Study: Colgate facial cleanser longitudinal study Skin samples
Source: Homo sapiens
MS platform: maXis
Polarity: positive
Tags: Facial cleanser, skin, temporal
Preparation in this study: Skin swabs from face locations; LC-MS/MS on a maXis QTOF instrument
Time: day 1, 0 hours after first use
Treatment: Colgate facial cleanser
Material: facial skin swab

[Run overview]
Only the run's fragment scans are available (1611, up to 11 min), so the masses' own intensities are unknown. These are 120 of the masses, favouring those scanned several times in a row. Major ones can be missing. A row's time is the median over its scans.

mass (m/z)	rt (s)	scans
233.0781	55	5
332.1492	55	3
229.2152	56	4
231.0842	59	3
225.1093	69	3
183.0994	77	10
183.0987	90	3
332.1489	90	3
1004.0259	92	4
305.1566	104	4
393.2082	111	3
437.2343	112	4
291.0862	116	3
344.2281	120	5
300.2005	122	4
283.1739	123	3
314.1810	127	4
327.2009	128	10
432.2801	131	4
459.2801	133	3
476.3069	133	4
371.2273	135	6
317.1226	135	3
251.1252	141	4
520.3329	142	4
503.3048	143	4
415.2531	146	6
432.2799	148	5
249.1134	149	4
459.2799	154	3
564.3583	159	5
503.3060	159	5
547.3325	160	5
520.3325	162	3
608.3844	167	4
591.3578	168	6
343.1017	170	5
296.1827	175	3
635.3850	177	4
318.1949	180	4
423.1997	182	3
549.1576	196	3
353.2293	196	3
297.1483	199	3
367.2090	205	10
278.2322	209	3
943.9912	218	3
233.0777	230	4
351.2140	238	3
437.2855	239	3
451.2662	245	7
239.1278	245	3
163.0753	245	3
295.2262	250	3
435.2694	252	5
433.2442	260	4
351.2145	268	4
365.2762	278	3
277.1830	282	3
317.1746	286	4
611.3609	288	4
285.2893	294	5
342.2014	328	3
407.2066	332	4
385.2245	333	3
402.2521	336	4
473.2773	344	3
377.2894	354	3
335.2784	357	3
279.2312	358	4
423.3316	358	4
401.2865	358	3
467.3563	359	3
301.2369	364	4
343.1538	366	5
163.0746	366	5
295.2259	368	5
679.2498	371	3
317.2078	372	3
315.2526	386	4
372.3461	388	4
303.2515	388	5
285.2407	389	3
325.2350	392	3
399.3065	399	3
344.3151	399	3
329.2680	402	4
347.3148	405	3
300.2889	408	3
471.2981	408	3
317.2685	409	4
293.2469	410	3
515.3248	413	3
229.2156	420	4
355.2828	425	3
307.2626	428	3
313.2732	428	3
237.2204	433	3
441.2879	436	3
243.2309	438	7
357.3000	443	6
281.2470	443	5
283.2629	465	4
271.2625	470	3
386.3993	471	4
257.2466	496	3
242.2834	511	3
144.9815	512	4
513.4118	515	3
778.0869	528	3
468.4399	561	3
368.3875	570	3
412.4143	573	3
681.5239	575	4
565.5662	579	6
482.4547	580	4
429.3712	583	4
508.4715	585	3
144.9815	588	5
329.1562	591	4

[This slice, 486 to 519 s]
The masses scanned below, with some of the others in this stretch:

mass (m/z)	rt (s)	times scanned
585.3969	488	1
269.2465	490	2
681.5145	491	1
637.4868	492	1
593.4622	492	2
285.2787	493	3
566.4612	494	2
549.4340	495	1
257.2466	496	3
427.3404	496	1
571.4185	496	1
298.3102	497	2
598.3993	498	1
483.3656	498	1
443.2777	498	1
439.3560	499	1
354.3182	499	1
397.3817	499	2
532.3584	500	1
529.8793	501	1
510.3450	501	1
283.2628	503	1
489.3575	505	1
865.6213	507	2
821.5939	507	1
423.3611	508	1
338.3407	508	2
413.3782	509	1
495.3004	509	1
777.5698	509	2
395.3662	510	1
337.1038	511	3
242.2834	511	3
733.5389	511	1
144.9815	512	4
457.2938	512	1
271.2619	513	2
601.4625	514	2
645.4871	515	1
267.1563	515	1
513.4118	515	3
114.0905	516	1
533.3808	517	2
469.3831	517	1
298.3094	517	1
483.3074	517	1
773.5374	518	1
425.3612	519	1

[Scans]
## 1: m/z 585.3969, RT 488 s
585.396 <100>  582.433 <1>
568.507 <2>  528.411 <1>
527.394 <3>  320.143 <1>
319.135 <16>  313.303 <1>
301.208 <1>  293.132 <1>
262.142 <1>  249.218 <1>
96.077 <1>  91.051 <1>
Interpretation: [M+Na]+ of C30H58O9; a weak lead is CCCCCCCCCCCCCCCCCC(=O)OCCOCCOCCOCCOCCOCC(=O)O or something close to it. This scan alone may not settle the call. Confidence 0.64.
Peak formulas, by exact mass:
- 249.218 C15H30NaO+
- 319.135 C12H24NaO8+
- 585.396 C30H58NaO9+ (precursor)

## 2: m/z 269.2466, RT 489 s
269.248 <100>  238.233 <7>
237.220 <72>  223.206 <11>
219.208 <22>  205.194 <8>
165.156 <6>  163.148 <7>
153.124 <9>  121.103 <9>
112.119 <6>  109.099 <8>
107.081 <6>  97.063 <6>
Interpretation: A weak lead: FA 16:1 methyl ester, C17H32O2, [M+H]+. This scan alone may not settle the call. Confidence 0.54.
Peak formulas, by exact mass:
- 205.194 C15H25+
- 223.206 C15H27O+ (C2H6O lost)
- 237.220 C16H29O+ (CH4O lost)
- 269.248 C17H33O2+ (precursor)

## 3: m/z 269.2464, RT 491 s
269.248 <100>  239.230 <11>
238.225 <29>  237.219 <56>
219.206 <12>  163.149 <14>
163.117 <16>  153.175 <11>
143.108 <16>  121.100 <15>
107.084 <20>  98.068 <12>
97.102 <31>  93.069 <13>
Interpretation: Best ion formula, uncertain: C17H33O2+.

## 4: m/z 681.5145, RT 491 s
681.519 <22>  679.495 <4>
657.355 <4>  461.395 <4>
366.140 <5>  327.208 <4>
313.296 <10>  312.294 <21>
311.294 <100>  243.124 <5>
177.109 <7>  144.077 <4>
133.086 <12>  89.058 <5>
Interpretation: C36H73O11+; most likely C36H72O11 as [M+H]+. No structure assigned. Confidence 0.80.
Candidates for C36H72O11 [M+H]+, with the chance of each:
- CCCCCCCCCCCCCCCCCC(=O)OCCOCCOCCOCCOCCOCCOCCOCCOCCO: 0.32
- other: 0.68
Peak formulas, by exact mass:
- 89.058 C4H9O2+
- 133.086 C6H13O3+
- 243.124 C12H19O5+
- 311.294 C20H39O2+
- 681.519 C36H73O11+ (precursor)

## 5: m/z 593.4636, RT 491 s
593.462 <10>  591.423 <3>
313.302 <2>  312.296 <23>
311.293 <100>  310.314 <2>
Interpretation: Best ion formula, uncertain: C32H65O9+. This scan alone may not settle the call. Confidence 0.78.
Peak formulas, by exact mass:
- 311.293 C20H39O2+
- 593.462 C32H65O9+ (precursor)

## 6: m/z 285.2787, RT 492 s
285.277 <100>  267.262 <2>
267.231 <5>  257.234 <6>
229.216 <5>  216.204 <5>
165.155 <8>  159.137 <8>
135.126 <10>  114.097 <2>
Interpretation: Ion formula C18H37O2+; adduct and structure open. This scan alone may not settle the call.

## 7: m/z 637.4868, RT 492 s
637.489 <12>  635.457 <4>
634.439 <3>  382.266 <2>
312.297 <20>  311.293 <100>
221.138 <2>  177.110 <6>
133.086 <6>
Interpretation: C34H69O10+; most likely C34H68O10 as [M+H]+. No structure assigned. This scan alone may not settle the call. Confidence 0.70.
Candidates for C34H68O10 [M+H]+, with the chance of each:
- CCCCCCCCCCCCCCCCCC(=O)OCCOCCOCCOCCOCCOCCOCCOCCO: 0.24
- other: 0.76
Peak formulas, by exact mass:
- 311.293 C20H39O2+
- 637.489 C34H69O10+ (precursor)

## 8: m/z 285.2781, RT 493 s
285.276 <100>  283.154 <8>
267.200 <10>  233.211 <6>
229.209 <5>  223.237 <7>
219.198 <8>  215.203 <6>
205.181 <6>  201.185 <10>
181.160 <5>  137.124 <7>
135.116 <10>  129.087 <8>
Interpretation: C18H37O2+; most likely C18H36O2 as [M+H]+. No structure assigned.

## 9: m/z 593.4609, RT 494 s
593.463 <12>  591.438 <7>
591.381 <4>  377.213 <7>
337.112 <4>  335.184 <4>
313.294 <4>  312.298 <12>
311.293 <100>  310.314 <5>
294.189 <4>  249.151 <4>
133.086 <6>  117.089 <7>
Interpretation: Best ion formula, uncertain: C32H65O9+. Confidence 0.80.
Peak formulas, by exact mass:
- 311.293 C20H39O2+
- 593.463 C32H65O9+ (precursor)

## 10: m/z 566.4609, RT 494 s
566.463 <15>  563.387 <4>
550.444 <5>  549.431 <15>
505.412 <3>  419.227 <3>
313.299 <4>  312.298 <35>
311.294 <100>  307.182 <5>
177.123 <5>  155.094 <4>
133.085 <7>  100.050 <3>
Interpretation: [M+NH4]+ of C30H60O8; a weak lead is CCCCCCCCCCCCCCCCCC(=O)OCCOCCOCCOCCOCCOCCO or something close to it. Confidence 0.68.
Peak formulas, by exact mass:
- 311.294 C20H39O2+
- 549.431 C30H61O8+ (NH3 lost)
- 566.463 C30H64NO8+ (precursor)

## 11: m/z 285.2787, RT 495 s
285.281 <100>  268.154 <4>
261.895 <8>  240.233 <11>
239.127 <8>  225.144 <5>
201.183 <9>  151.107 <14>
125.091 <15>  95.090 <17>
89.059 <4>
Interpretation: Low-mass fragments fit 89.059 C4H9O2+. Often a marker: 89.059 (polyethylene glycol unit); isomers are possible.

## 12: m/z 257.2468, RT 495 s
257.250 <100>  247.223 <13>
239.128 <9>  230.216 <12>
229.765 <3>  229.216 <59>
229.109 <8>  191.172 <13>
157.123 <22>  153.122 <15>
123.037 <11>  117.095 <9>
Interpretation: Precursor loses C2H4 to 229.216. Candidate ion formulas, none certain: C16H33O2+ 0.17.

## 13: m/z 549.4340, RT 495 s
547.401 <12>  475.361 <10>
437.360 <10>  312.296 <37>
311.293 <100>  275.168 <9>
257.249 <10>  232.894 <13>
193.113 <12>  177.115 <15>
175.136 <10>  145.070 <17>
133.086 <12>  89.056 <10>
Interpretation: Comes out with scan 10, and together they fit one molecule, C30H60O8, as [M+NH4]+ there and [M+H]+ here. So this ion is probably C30H61O8+.
Candidates for C30H60O8 [M+H]+, with the chance of each:
- CCCCCCCCCCCCCCCCCC(=O)OCCOCCOCCOCCOCCOCCO: 0.32
- other: 0.68
Peak formulas, by exact mass:
- 257.249 C16H33O2+
- 311.293 C20H39O2+
- 437.360 C27H49O4+
- 475.361 C26H51O7+ (C4H10O lost)

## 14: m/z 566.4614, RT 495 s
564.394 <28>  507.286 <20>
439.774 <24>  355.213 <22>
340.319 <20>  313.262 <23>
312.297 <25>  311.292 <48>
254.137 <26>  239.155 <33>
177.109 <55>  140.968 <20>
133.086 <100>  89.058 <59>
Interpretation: Ion formula C30H64NO8+; adduct and structure open. This scan alone may not settle the call.

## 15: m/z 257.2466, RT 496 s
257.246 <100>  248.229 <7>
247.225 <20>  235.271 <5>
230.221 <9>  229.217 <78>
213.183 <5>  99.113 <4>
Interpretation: [M+H]+ of C16H32O2; a weak lead is Ethyl myristate, CCCCCCCCCCCCCC(=O)OCC or something close to it. Confidence 0.69.
Peak formulas, by exact mass:
- 213.183 C13H25O2+ (C3H8 lost)
- 229.217 C14H29O2+ (C2H4 lost)
- 257.246 C16H33O2+ (precursor)

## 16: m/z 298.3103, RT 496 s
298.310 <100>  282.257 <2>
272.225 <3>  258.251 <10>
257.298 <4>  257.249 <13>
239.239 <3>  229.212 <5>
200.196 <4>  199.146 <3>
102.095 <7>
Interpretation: Best ion formula, uncertain: C19H40NO+.

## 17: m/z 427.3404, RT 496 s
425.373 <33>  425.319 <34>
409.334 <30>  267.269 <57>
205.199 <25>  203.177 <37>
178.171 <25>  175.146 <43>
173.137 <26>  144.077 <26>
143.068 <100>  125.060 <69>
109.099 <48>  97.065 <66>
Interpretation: Low-mass fragments fit 125.060 C7H9O2+.

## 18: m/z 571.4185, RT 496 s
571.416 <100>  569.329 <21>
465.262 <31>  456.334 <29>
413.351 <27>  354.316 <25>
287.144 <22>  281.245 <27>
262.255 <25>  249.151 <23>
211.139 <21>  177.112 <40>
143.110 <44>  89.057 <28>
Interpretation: Comes out with scan 10, and the two masses fit one molecule, C30H60O8, as [M+NH4]+ there and [M+Na]+ here. The ion is then C30H60NaO8+.

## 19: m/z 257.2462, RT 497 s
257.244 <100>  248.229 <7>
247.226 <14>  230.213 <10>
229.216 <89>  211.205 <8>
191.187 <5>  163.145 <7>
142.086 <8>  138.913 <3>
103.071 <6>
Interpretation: Precursor loses C2H4 to 229.216. Candidate ion formulas, none certain: C16H33O2+ 0.13.

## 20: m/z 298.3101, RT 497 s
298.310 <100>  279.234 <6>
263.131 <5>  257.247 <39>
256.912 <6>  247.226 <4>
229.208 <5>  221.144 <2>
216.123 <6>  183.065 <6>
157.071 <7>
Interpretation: Best ion formula, uncertain: C19H40NO+.

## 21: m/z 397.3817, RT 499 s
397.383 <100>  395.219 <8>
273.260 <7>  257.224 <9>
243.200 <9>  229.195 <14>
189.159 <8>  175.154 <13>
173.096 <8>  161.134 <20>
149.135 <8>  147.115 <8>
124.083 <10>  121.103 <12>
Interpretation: Best ion formula, uncertain: C29H49+. This scan alone may not settle the call.

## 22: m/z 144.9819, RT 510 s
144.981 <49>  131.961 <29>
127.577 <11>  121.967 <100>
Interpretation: Best ion formula, uncertain: C5H2N2NaS+. This scan alone may not settle the call. Much of the strong signal is not assigned to this ion.

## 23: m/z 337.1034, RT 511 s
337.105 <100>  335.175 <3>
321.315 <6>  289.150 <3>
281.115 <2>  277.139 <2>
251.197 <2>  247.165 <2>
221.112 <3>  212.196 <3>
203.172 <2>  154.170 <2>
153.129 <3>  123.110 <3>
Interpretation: Best ion formula, uncertain: C18H18NaO5+. This scan alone may not settle the call.

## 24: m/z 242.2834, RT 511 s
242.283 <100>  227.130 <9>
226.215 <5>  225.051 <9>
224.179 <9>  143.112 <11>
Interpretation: Ion formula C16H36N+; adduct and structure open.

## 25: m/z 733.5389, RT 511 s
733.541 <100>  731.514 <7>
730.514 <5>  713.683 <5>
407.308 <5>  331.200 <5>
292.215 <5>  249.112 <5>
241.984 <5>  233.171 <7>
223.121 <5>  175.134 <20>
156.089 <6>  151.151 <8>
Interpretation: Best ion formula, uncertain: C38H78NaO11+. This ion alone may not settle the call.

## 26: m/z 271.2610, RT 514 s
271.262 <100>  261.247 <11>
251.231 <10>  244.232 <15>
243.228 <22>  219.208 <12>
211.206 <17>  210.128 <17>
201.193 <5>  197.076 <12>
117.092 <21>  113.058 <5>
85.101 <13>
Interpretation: Ion formula C17H35O2+; adduct and structure open. This scan alone may not settle the call.

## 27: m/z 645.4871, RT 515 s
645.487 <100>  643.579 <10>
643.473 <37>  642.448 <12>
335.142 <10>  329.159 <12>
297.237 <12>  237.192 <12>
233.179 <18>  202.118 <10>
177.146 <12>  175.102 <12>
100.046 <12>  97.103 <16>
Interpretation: Best ion formula, uncertain: C34H70NaO9+. This ion alone may not settle the call.

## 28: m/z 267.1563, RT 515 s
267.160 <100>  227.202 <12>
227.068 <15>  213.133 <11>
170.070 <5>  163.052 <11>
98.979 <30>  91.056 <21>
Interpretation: Best ion formula, uncertain: C15H23O4+. This scan alone may not settle the call.

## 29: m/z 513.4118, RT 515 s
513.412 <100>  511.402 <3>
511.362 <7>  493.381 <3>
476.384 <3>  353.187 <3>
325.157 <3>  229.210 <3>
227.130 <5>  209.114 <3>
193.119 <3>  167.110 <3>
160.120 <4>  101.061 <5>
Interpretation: Ion formula C28H58NaO6+; adduct and structure open. This ion alone may not settle the call.

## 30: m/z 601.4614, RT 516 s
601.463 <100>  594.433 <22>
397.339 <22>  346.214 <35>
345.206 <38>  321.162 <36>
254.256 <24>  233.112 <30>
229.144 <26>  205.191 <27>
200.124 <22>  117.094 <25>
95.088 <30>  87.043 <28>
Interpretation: Best ion formula, uncertain: C32H66NaO8+. This ion alone may not settle the call. Much of the strong signal is not assigned to this ion.

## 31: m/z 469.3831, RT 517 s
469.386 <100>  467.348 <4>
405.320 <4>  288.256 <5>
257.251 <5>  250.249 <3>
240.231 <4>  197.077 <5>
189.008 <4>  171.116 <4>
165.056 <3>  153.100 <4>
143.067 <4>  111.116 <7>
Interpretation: Best ion formula, uncertain: C26H54NaO5+. This ion alone may not settle the call.

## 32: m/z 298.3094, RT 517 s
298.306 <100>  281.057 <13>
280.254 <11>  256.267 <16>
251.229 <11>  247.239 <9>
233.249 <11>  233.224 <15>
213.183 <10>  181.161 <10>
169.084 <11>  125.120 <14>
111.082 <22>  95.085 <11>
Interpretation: No annotation.

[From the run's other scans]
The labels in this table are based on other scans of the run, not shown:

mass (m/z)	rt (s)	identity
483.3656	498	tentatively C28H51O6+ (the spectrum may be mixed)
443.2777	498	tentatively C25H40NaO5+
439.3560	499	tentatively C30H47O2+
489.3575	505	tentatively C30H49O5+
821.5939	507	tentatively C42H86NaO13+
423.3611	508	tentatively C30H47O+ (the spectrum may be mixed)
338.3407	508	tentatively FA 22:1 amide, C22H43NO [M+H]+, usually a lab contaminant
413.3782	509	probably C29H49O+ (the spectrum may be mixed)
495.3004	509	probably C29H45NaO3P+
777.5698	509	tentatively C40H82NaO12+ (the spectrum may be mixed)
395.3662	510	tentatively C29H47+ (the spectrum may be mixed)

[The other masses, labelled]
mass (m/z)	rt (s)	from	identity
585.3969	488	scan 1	tentatively CCCCCCCCCCCCCCCCCC(=O)OCCOCCOCCOCCOCCOCC(=O)O or an isomer, C30H58O9 [M+Na]+, usually a lab contaminant
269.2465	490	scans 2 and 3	tentatively FA 16:1 methyl ester, C17H32O2 [M+H]+
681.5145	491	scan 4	probably C36H72O11 [M+H]+
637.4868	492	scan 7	probably C34H68O10 [M+H]+
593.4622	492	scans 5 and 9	tentatively C32H65O9+
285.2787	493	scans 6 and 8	probably C18H36O2 [M+H]+
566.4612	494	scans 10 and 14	tentatively CCCCCCCCCCCCCCCCCC(=O)OCCOCCOCCOCCOCCOCCO or an isomer, C30H60O8 [M+NH4]+, usually a lab contaminant
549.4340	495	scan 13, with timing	probably [M+H]+ of the molecule that gives 566.4612 (tentatively CCCCCCCCCCCCCCCCCC(=O)OCCOCCOCCOCCOCCOCCO or an isomer), usually a lab contaminant
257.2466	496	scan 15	tentatively Ethyl myristate or an isomer, C16H32O2 [M+H]+
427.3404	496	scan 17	unassigned
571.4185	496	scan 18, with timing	probably [M+Na]+ of the molecule that gives 566.4612 (tentatively CCCCCCCCCCCCCCCCCC(=O)OCCOCCOCCOCCOCCOCCO or an isomer), usually a lab contaminant
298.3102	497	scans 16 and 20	tentatively C19H40NO+
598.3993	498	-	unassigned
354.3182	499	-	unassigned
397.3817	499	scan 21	tentatively C29H49+
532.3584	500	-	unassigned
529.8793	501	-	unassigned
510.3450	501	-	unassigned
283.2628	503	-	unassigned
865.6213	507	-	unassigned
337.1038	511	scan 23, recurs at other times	tentatively C18H18NaO5+ (perhaps background, or a peak's tail)
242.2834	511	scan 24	probably C16H36N+
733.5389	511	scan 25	tentatively C38H78NaO11+
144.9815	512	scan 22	tentatively C5H2N2NaS+ (the spectrum may be mixed)
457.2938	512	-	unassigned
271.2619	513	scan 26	probably C17H35O2+
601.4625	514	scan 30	tentatively C32H66NaO8+ (the spectrum may be mixed)
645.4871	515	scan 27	tentatively C34H70NaO9+
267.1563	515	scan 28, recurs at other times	tentatively C15H23O4+ (perhaps background, or a peak's tail)
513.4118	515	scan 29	probably C28H58NaO6+
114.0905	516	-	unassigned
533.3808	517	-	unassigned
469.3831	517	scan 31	tentatively C26H54NaO5+
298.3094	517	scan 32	unassigned
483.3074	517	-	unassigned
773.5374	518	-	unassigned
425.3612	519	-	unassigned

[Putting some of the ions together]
- At 494 s, 3 masses probably come from one molecule, tentatively CCCCCCCCCCCCCCCCCC(=O)OCCOCCOCCOCCOCCOCCO or an isomer (C30H60O8), usually a lab contaminant: 566.4612 [M+NH4]+, 549.4340 [M+H]+ and 571.4185 [M+Na]+.